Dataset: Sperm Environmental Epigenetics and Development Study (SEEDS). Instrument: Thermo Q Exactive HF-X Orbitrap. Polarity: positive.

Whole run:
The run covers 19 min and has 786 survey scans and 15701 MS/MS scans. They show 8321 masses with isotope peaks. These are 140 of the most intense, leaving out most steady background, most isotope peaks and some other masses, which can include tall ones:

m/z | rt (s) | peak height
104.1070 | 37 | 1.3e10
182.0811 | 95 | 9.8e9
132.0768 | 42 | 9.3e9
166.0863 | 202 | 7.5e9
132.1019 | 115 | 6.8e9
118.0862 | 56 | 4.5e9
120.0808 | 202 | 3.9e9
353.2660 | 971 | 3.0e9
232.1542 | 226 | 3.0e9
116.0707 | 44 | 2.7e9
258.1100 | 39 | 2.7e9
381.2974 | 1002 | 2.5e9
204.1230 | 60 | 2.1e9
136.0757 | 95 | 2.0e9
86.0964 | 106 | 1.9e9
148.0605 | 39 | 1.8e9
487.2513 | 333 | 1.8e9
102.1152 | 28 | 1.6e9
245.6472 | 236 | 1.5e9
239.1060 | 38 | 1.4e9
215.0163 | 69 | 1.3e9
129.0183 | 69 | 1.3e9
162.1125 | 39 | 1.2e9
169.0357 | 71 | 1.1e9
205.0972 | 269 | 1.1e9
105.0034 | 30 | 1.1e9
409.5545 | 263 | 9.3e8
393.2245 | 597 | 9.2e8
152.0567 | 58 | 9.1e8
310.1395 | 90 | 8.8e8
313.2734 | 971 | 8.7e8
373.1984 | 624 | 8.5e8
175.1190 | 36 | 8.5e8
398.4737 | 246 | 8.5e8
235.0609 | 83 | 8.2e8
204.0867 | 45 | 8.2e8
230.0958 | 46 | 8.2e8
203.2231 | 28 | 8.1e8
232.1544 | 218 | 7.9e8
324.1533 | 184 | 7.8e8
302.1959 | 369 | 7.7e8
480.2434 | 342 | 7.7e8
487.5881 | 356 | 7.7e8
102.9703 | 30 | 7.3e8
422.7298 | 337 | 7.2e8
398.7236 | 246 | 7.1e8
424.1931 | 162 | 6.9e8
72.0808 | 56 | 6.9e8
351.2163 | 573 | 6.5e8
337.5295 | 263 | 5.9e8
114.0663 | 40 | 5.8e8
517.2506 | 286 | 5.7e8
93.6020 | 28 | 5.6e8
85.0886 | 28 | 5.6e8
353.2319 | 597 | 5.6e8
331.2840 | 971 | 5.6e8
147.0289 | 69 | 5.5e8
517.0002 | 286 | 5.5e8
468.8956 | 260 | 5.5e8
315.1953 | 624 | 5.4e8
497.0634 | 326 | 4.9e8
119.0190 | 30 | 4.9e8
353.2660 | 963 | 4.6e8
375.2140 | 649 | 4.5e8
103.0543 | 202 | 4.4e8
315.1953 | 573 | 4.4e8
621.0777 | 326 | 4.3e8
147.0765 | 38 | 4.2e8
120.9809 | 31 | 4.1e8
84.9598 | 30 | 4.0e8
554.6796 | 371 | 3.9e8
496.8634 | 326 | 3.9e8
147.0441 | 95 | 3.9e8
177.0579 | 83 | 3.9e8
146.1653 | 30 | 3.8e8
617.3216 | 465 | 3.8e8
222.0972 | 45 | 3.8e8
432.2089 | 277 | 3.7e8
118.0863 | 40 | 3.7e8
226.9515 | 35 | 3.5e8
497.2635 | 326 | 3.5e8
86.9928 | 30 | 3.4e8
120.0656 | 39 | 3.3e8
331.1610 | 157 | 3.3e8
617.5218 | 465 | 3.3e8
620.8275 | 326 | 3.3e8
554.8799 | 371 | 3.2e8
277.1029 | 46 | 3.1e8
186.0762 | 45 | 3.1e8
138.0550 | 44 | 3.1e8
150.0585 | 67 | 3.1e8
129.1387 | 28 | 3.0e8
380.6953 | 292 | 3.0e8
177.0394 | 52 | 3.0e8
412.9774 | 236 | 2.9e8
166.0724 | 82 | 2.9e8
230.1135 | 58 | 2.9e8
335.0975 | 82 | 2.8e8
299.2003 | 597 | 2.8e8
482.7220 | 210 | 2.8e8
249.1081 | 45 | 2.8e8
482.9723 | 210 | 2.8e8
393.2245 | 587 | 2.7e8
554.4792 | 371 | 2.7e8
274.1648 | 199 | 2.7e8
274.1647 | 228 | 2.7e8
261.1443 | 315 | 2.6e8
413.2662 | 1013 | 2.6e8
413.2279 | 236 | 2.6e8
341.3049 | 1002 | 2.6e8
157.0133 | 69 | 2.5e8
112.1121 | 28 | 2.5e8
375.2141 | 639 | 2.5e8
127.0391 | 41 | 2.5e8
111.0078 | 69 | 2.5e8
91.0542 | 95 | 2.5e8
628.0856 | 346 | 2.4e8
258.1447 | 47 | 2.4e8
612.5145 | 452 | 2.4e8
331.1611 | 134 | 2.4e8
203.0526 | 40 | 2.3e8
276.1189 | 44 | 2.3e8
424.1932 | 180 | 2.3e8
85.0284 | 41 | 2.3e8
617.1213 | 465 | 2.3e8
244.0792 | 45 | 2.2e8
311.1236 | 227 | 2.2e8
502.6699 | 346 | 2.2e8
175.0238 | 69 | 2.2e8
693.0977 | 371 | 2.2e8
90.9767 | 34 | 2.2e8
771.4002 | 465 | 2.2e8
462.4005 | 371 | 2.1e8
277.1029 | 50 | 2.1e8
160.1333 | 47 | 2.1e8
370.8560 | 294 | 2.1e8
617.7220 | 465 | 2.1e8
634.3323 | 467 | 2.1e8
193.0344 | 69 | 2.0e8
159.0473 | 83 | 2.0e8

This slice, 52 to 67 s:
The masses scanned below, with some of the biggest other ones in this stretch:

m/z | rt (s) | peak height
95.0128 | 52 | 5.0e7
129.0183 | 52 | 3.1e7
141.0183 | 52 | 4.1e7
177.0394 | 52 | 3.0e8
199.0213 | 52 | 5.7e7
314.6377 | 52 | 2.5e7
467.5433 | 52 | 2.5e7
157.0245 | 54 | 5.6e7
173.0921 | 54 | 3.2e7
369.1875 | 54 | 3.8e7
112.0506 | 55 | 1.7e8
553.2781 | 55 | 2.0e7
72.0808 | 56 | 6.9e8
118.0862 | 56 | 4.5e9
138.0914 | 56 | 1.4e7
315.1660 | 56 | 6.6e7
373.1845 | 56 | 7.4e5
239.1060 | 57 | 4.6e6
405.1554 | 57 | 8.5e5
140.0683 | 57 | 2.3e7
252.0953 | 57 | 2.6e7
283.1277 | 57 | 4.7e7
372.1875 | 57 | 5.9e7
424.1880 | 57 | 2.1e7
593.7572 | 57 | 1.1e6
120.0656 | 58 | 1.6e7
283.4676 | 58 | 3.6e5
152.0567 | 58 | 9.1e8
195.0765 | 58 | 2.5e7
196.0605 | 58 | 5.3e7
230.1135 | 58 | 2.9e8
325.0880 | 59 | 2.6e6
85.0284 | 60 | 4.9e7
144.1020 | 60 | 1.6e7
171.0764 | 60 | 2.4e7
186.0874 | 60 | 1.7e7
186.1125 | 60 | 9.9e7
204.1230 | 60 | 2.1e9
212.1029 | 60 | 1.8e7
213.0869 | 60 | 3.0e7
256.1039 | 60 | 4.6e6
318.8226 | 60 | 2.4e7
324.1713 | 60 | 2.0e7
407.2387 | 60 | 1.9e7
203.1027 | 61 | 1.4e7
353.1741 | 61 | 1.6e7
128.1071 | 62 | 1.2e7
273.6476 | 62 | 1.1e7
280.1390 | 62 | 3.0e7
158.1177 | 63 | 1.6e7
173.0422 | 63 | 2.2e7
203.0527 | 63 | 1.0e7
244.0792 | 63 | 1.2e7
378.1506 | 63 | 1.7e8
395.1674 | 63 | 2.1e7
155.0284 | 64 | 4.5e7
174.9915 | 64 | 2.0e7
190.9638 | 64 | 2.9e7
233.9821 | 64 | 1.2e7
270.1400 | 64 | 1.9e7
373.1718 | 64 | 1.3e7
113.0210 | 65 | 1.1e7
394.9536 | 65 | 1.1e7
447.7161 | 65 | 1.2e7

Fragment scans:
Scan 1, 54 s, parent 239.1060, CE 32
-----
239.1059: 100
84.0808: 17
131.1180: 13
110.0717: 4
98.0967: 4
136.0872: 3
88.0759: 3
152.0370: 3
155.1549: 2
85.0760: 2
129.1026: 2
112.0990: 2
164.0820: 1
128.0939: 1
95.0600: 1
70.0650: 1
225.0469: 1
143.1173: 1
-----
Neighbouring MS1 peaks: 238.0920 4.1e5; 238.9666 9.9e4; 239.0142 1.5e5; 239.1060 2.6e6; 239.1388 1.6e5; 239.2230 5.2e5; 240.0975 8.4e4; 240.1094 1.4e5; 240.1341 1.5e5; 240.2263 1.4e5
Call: [M+H]+ of C8H18N2O4S; best candidate, uncertain: 4-(2-Hydroxyethyl)-1-piperazineethanesulfonic acid, O=S(=O)(O)CCN1CCN(CCO)CC1. A better scan would help confirm this. Estimated probability 0.54.
Possible structures for C8H18N2O4S [M+H]+ (probability): 4-(2-Hydroxyethyl)-1-piperazineethanesulfonic acid, O=S(=O)(O)CCN1CCN(CCO)CC1: 0.54; not listed: 0.46
Fragment ions: 239.1059 C8H19N2O4S+ precursor; 152.0370 C4H10NO3S+; 143.1173 C7H15N2O+; 131.1180 C6H15N2O+; 129.1026 C6H13N2O+; 98.0967 C6H12N+; 95.0600 C5H7N2+; 88.0759 C4H10NO+; 85.0760 C4H9N2+; 84.0808 C5H10N+; 70.0650 C4H8N+

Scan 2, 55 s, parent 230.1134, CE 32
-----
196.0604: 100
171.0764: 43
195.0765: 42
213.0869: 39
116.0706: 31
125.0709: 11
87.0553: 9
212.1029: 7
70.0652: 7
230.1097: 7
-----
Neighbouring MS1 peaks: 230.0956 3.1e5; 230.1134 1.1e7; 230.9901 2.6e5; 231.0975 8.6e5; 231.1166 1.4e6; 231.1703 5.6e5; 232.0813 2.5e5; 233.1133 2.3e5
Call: The ion is C9H16N3O4+. Estimated probability 1.00.
Fragment ions: 213.0869 C9H13N2O4+; 212.1029 C9H14N3O3+; 195.0765 C9H11N2O3+; 171.0764 C7H11N2O3+; 125.0709 C6H9N2O+; 116.0706 C5H10NO2+; 87.0553 C3H7N2O+; 70.0652 C4H8N+

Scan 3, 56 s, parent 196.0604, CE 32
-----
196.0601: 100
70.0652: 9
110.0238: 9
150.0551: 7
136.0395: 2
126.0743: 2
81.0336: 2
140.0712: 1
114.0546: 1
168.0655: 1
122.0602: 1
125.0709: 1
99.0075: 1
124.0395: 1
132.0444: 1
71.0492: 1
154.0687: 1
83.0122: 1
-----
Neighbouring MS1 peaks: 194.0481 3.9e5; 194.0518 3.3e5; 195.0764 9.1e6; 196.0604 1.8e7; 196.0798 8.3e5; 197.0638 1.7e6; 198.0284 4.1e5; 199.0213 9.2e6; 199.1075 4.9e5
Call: The ion is C9H10NO4+. Possibly formed in the source. Estimated probability 1.00.
Fragment ions: 196.0601 C9H10NO4+ precursor; 168.0655 C8H10NO3+; 150.0551 C8H8NO2+; 140.0712 C7H10NO2+; 136.0395 C7H6NO2+; 132.0444 C8H6NO+; 124.0395 C6H6NO2+; 122.0602 C7H8NO+; 114.0546 C5H8NO2+; 110.0238 C5H4NO2+; 99.0075 C4H3O3+; 83.0122 C4H3O2+; 81.0336 C5H5O+; 71.0492 C4H7O+

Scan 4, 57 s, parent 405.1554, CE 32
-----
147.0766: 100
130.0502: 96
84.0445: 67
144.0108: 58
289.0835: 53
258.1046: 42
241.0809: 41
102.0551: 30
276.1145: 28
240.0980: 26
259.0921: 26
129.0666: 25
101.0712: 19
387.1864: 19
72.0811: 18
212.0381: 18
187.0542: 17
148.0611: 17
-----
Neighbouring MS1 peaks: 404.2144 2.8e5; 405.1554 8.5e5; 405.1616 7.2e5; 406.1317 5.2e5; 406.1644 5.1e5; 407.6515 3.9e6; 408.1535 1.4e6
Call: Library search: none. Formula: undetermined. Small ions: 147.0766 C5H11N2O3+, 130.0502 C5H8NO3+, 102.0551 C4H8NO2+, 101.0712 C4H9N2O+, 84.0445 C4H6NO+, 72.0811 C4H10N+.

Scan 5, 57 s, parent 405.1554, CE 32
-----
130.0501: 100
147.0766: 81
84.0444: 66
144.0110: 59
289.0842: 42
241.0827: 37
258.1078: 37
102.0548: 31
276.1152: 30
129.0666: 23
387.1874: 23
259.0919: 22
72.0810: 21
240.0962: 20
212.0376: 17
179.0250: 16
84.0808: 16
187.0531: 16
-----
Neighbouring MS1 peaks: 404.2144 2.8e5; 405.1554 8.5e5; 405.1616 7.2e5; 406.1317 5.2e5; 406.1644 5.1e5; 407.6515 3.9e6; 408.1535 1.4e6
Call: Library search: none. Formula: undetermined. Small ions: 147.0766 C5H11N2O3+, 130.0501 C5H8NO3+, 129.0666 C5H9N2O2+, 102.0548 C4H8NO2+, 84.0808 C5H10N+, 84.0444 C4H6NO+, 72.0810 C4H10N+.

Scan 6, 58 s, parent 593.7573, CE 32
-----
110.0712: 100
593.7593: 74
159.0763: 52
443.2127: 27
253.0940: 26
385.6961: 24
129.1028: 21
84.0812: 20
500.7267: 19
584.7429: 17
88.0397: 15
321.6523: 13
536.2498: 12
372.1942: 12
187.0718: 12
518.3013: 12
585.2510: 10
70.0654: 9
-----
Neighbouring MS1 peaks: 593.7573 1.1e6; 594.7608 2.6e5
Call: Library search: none. Formula: undetermined. Small ions: 159.0763 C6H11N2O3+, 129.1028 C6H13N2O+, 110.0712 C5H8N3+, 88.0397 C3H6NO2+, 84.0812 C5H10N+, 70.0654 C4H8N+.

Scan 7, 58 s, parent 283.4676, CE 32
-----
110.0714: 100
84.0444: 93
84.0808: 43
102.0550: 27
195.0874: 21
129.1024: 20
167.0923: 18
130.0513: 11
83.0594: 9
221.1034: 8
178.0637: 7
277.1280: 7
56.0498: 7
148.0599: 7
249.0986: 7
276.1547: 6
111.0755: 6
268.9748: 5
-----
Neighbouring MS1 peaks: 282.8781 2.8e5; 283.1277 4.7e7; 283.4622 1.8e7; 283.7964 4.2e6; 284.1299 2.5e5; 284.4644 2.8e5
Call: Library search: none. Formula: undetermined. Small ions: 56.0498 C3H6N+. The spectrum may be mixed.

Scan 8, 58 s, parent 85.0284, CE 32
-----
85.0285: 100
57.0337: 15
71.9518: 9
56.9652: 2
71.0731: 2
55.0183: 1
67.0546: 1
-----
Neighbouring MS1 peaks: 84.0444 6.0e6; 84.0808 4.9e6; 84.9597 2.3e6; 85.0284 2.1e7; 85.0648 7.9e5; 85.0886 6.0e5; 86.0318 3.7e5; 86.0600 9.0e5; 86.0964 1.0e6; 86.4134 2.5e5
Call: The ion is C4H5O2+. Possibly formed in the source. Estimated probability 0.99.
Fragment ions: 85.0285 C4H5O2+ precursor; 57.0337 C3H5O+; 55.0183 C3H3O+

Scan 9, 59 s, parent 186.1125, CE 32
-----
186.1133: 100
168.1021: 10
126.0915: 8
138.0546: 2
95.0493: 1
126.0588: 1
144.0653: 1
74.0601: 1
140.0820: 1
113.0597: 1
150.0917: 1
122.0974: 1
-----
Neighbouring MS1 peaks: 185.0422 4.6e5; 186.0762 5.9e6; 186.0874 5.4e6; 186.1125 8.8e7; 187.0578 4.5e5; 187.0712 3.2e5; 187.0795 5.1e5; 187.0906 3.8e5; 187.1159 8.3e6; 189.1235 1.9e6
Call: The ion is C9H16NO3+. Estimated probability 1.00.
Fragment ions: 186.1133 C9H16NO3+ precursor; 168.1021 C9H14NO2+; 150.0917 C9H12NO+; 144.0653 C6H10NO3+; 138.0546 C7H8NO2+; 126.0915 C7H12NO+; 122.0974 C8H12N+; 113.0597 C6H9O2+; 95.0493 C6H7O+; 74.0601 C3H8NO+

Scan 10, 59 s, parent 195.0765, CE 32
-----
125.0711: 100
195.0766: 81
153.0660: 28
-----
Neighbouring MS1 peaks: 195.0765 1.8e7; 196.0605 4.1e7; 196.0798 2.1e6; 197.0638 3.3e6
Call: Appears at about the same time as scan 2, which has this ion among its fragments, so it may be a piece broken off in the ion source. From this scan alone: The ion is C9H11N2O3+. Possibly formed in the source. Estimated probability 1.00.
Fragment ions: 195.0766 C9H11N2O3+ precursor; 153.0660 C7H9N2O2+; 125.0711 C6H9N2O+

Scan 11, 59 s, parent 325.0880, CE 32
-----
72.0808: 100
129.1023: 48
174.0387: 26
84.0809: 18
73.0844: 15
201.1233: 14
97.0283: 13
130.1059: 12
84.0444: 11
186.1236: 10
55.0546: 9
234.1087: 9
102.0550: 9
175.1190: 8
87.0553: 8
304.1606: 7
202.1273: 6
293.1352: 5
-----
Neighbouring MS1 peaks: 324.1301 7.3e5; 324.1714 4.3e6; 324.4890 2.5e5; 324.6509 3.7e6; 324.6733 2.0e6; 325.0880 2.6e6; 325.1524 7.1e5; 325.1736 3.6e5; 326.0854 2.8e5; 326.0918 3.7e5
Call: The ion is C10H10N10NaO2+. This ion alone may not settle the call. The spectrum may be mixed.

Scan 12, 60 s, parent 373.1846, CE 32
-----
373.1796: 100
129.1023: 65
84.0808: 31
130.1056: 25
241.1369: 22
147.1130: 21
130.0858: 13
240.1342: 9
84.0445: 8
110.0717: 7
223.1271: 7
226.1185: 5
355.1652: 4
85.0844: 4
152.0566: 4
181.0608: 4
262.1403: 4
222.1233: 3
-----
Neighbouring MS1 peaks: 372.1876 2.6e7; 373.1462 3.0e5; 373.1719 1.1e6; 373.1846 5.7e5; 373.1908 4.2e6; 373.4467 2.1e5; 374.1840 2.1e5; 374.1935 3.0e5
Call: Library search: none. Formula: undetermined. Small ions: 147.1130 C6H15N2O2+, 129.1023 C6H13N2O+, 110.0717 C5H8N3+, 84.0808 C5H10N+, 84.0445 C4H6NO+. The spectrum may be mixed.

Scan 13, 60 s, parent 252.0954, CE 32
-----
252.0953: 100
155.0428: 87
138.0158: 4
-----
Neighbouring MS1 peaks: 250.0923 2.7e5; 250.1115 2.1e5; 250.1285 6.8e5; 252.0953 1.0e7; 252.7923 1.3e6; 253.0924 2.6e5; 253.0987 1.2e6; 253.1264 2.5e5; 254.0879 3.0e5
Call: [M+Na]+ of C9H15N3O4; probably prolylasparagine, NC(=O)CC(NC(=O)C1CCCN1)C(=O)O or a near isomer. Estimated probability 0.75.
Fragment ions: 252.0953 C9H15N3NaO4+ precursor; 155.0428 C4H8N2NaO3+; 138.0158 C4H5NNaO3+

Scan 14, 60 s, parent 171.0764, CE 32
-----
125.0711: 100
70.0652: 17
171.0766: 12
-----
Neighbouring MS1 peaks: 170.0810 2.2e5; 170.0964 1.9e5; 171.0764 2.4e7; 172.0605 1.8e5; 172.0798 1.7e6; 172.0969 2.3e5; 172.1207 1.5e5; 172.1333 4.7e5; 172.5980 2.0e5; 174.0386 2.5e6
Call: Elutes with scan 2, whose fragments include this mass, so it may be a piece broken off in the ion source. From this scan alone: The ion is C7H11N2O3+. Estimated probability 1.00. Class: Carboxylic acids and derivatives.
Fragment ions: 171.0766 C7H11N2O3+ precursor; 125.0711 C6H9N2O+; 70.0652 C4H8N+

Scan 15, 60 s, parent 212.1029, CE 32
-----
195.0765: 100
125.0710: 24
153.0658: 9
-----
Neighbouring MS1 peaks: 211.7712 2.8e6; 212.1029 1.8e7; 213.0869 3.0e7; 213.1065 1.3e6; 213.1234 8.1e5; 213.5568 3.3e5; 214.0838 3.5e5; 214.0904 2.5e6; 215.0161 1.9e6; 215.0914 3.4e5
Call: C9H14N3O3+; most likely C9H13N3O3 as [M+H]+. No structure assigned. Estimated probability 0.94.
Possible structures for C9H13N3O3 [M+H]+ (probability): NC(=O)CC1NC(=O)C2CCCN2C1=O (in silico): 0.21; not listed: 0.79
Fragment ions: 195.0765 C9H11N2O3+; 153.0658 C7H9N2O2+; 125.0710 C6H9N2O+

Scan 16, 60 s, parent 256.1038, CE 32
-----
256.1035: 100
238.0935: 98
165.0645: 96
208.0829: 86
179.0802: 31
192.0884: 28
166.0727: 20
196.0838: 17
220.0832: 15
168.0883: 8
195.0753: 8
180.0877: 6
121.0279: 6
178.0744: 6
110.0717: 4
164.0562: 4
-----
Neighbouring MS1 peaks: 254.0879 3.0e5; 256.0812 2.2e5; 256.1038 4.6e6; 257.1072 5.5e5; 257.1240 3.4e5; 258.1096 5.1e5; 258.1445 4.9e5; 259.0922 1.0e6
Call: C9H14N5O4+; most likely C9H13N5O4 as [M+H]+. No structure assigned. Estimated probability 1.00.
Possible structures for C9H13N5O4 [M+H]+ (probability): 7,8-Dihydroneopterin, N=c1nc(O)c2c([nH]1)NCC(C(O)C(O)CO)=N2: 0.20; Nc1nc2c(c(=O)[nH]1)NCC(C(O)C(O)CO)=N2: 0.06; not listed: 0.74
Fragment ions: 256.1035 C9H14N5O4+ precursor; 238.0935 C9H12N5O3+; 220.0832 C9H10N5O2+; 208.0829 C8H10N5O2+; 196.0838 C7H10N5O2+; 192.0884 C8H10N5O+; 180.0877 C7H10N5O+; 179.0802 C7H9N5O+•; 168.0883 C6H10N5O+; 166.0727 C6H8N5O+; 165.0645 C6H7N5O+•; 164.0562 C6H6N5O+; 110.0717 C5H8N3+

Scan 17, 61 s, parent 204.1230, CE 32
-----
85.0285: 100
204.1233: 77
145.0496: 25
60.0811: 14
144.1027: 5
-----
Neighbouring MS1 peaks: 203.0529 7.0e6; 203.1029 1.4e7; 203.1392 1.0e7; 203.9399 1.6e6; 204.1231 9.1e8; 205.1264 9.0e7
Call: The ion is C9H18NO4+. Estimated probability 1.00.
Fragment ions: 204.1233 C9H18NO4+ precursor; 145.0496 C6H9O4+; 144.1027 C7H14NO2+; 85.0285 C4H5O2+; 60.0811 C3H10N+

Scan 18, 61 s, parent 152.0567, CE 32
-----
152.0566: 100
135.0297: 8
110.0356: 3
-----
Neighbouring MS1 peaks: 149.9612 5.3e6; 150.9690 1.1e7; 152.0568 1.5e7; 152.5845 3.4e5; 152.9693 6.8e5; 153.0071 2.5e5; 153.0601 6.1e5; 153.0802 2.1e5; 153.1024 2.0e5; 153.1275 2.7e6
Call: The ion is C5H6N5O+. Estimated probability 1.00. Class: Imidazopyrimidines.
Fragment ions: 152.0566 C5H6N5O+ precursor; 135.0297 C5H3N4O+; 110.0356 C4H4N3O+

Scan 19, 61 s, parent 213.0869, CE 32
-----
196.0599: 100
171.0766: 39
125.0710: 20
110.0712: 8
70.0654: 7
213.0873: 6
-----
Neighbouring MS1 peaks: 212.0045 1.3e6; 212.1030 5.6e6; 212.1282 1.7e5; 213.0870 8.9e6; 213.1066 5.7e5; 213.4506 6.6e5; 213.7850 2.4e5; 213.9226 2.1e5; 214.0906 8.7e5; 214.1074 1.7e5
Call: Comes out with scan 2, which has this ion among its fragments, so it may be a piece broken off in the ion source. Going by this scan only: The ion is C9H13N2O4+. Estimated probability 0.99.
Fragment ions: 213.0873 C9H13N2O4+ precursor; 196.0599 C9H10NO4+; 171.0766 C7H11N2O3+; 125.0710 C6H9N2O+; 70.0654 C4H8N+

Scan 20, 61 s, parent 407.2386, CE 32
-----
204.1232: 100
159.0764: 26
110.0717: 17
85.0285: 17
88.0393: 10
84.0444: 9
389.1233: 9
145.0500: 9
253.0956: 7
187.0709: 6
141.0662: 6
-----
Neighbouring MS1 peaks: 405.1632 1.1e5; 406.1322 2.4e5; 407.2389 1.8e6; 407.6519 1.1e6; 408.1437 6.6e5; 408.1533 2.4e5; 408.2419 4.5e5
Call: The ion is C18H35N2O8+. Estimated probability 0.97.
Fragment ions: 204.1232 C9H18NO4+; 187.0709 C7H11N2O4+; 159.0764 C6H11N2O3+; 145.0500 C6H9O4+; 141.0662 C6H9N2O2+; 88.0393 C3H6NO2+; 85.0285 C4H5O2+; 84.0444 C4H6NO+

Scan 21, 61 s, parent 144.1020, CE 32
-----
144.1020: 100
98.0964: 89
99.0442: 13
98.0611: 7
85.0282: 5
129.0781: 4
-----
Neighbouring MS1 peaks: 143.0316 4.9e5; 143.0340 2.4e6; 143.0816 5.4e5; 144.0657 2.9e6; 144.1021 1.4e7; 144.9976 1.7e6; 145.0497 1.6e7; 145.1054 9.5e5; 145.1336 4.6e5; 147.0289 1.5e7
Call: The ion is C7H14NO2+. Estimated probability 0.99.
Fragment ions: 144.1020 C7H14NO2+ precursor; 99.0442 C5H7O2+; 98.0964 C6H12N+; 98.0611 C5H8NO+; 85.0282 C4H5O2+

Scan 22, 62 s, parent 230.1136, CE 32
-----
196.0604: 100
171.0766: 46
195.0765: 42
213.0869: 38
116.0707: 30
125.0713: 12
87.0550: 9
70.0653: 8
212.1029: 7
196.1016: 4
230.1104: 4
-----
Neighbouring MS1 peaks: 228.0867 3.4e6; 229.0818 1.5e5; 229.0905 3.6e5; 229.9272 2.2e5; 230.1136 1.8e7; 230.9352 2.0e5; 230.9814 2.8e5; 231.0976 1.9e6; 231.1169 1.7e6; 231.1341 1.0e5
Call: Elutes with scan 13, and together they fit one molecule, C9H15N3O4, as [M+Na]+ there and [M+H]+ here. The ion is then C9H16N3O4+.
Fragment ions: 213.0869 C9H13N2O4+; 212.1029 C9H14N3O3+; 195.0765 C9H11N2O3+; 171.0766 C7H11N2O3+; 125.0713 C6H9N2O+; 116.0707 C5H10NO2+; 87.0550 C3H7N2O+; 70.0653 C4H8N+

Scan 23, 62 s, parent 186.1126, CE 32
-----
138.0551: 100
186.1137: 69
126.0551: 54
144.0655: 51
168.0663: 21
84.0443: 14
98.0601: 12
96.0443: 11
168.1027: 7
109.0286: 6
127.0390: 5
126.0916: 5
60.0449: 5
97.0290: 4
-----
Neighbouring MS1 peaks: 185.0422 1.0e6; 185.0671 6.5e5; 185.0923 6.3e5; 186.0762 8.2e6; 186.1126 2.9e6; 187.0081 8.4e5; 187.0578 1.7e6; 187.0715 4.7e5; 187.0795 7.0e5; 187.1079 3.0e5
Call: The ion is C9H16NO3+. Estimated probability 0.99.
Fragment ions: 186.1137 C9H16NO3+ precursor; 168.1027 C9H14NO2+; 144.0655 C6H10NO3+; 138.0551 C7H8NO2+; 127.0390 C6H7O3+; 126.0916 C7H12NO+; 126.0551 C6H8NO2+; 109.0286 C6H5O2+; 98.0601 C5H8NO+; 97.0290 C5H5O2+; 96.0443 C5H6NO+; 84.0443 C4H6NO+; 60.0449 C2H6NO+

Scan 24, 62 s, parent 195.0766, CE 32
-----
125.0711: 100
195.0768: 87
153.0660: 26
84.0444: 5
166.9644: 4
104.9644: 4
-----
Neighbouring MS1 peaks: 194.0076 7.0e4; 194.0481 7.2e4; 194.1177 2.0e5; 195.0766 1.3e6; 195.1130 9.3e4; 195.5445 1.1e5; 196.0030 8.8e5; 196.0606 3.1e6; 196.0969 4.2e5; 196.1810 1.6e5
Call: Elutes with scan 15, and together they fit one molecule, C9H13N3O3, as [M+H]+ there and [M+H-NH3]+ here. The ion is then C9H11N2O3+.
Fragment ions: 195.0768 C9H11N2O3+ precursor; 153.0660 C7H9N2O2+; 125.0711 C6H9N2O+; 84.0444 C4H6NO+

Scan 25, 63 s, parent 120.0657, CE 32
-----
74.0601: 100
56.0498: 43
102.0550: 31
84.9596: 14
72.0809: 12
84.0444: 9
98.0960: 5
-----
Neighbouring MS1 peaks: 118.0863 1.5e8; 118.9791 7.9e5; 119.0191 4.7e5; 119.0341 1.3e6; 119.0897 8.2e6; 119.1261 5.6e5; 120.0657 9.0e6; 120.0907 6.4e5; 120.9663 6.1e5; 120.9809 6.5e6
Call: The ion is C4H10NO3+. Estimated probability 1.00.
Fragment ions: 102.0550 C4H8NO2+; 84.0444 C4H6NO+; 74.0601 C3H8NO+; 56.0498 C3H6N+

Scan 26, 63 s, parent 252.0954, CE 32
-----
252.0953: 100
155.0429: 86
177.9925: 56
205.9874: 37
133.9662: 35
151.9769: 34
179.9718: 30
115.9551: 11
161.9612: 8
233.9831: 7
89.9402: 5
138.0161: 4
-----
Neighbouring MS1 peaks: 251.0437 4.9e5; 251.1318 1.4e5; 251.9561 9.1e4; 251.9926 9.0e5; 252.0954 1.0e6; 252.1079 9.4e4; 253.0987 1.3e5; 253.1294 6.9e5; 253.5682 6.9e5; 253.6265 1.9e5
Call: The ion is C9H15N3NaO4+. A better scan would help confirm this. Some main peaks are unassigned, so the spectrum may be mixed. The spectrum may be mixed.

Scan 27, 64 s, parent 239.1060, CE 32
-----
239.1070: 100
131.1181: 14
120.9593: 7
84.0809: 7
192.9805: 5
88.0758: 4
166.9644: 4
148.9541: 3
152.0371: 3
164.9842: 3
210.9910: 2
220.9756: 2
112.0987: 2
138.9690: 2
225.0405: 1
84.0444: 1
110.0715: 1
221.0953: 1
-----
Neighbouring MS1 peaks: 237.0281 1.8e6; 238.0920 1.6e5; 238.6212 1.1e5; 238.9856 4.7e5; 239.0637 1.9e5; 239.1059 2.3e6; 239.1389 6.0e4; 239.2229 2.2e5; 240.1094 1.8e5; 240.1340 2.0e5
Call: [M+H]+ of C8H18N2O4S; probably 4-(2-Hydroxyethyl)-1-piperazineethanesulfonic acid, O=S(=O)(O)CCN1CCN(CCO)CC1 or a near isomer. Estimated probability 0.71.
Possible structures for C8H18N2O4S [M+H]+ (probability): 4-(2-Hydroxyethyl)-1-piperazineethanesulfonic acid, O=S(=O)(O)CCN1CCN(CCO)CC1: 0.33; not listed: 0.67
Fragment ions: 239.1070 C8H19N2O4S+ precursor; 221.0953 C8H17N2O3S+; 152.0371 C4H10NO3S+; 131.1181 C6H15N2O+; 120.9593 C2HO4S+; 88.0758 C4H10NO+; 84.0809 C5H10N+; 84.0444 C4H6NO+

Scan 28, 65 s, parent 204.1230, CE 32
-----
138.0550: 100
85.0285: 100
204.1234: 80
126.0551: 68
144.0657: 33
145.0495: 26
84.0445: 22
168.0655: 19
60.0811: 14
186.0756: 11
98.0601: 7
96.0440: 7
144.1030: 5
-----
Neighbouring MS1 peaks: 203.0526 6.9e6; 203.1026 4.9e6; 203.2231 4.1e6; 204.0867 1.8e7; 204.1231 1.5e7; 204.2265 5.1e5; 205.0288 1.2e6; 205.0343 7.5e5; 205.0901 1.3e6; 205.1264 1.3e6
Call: The ion is C9H18NO4+. Possibly formed in the source. Estimated probability 1.00.
Fragment ions: 204.1234 C9H18NO4+ precursor; 145.0495 C6H9O4+; 144.1030 C7H14NO2+; 144.0657 C6H10NO3+; 138.0550 C7H8NO2+; 126.0551 C6H8NO2+; 98.0601 C5H8NO+; 96.0440 C5H6NO+; 85.0285 C4H5O2+; 84.0445 C4H6NO+; 60.0811 C3H10N+

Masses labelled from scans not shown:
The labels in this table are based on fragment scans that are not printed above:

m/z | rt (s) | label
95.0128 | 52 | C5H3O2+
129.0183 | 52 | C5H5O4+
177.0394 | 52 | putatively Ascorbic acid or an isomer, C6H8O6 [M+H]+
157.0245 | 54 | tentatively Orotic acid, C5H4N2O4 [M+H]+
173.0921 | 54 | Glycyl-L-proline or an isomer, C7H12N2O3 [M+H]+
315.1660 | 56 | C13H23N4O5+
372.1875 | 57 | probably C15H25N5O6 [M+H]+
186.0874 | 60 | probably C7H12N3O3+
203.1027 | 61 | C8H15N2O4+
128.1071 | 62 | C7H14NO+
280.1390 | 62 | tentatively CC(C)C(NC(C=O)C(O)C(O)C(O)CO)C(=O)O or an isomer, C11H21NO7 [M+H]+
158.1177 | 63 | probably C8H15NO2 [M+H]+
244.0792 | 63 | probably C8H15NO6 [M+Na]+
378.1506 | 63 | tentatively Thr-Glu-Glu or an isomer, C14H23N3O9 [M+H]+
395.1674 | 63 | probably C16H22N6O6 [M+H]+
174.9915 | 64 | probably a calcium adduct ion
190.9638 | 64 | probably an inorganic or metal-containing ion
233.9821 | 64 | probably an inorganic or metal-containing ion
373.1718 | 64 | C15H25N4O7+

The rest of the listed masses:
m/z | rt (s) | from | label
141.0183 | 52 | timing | probably [M+H-2H2O]+ of the molecule that gives 177.0394 (putatively Ascorbic acid or an isomer)
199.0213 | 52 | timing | probably [M+Na]+ of the molecule that gives 177.0394 (putatively Ascorbic acid or an isomer)
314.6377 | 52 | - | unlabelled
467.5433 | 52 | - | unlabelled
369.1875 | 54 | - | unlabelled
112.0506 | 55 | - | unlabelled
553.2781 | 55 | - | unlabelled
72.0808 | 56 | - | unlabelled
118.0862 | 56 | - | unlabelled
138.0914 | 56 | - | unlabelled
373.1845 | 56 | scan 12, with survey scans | probably an isotope peak of 372.1875
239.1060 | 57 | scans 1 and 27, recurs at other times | likely 4-(2-Hydroxyethyl)-1-piperazineethanesulfonic acid or an isomer, C8H18N2O4S [M+H]+, usually a lab contaminant (perhaps background, or a peak's tail)
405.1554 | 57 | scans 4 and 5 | unlabelled
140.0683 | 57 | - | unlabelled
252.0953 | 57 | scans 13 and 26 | likely prolylasparagine or an isomer, C9H15N3O4 [M+Na]+
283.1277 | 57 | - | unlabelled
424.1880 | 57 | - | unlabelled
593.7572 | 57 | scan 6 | unlabelled
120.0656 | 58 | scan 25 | C4H10NO3+
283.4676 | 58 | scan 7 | unlabelled
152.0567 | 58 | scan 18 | C5H6N5O+
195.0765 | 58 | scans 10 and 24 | C9H11N2O3+
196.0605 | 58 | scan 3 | C9H10NO4+
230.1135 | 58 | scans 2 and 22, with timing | probably [M+H]+ of the molecule that gives 252.0953 (likely prolylasparagine or an isomer)
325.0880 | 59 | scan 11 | probably C10H10N10NaO2+ (the spectrum may be mixed)
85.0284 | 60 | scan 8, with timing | C4H5O2+, probably an in-source fragment of the molecule that gives 204.1230 (C9H18NO4+)
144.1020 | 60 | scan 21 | C7H14NO2+
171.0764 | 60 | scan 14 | C7H11N2O3+
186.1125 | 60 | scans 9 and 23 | C9H16NO3+
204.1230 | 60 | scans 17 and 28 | C9H18NO4+
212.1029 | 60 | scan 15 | probably C9H13N3O3 [M+H]+
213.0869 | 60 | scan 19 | C9H13N2O4+
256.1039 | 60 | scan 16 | probably C9H13N5O4 [M+H]+
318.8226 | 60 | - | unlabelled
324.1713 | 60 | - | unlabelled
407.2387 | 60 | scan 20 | C18H35N2O8+
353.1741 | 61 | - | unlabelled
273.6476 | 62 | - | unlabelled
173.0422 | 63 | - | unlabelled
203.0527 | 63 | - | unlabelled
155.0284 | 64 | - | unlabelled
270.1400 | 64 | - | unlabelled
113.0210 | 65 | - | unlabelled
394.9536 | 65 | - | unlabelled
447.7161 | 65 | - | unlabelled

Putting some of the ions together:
- At 52 s, 3 masses probably come from one molecule, putatively Ascorbic acid or an isomer (C6H8O6): 177.0394 [M+H]+, 199.0213 [M+Na]+ and 141.0183 [M+H-2H2O]+.
- At 57 s, 2 masses probably come from one molecule, likely prolylasparagine or an isomer (C9H15N3O4): 252.0953 [M+Na]+ and 230.1135 [M+H]+.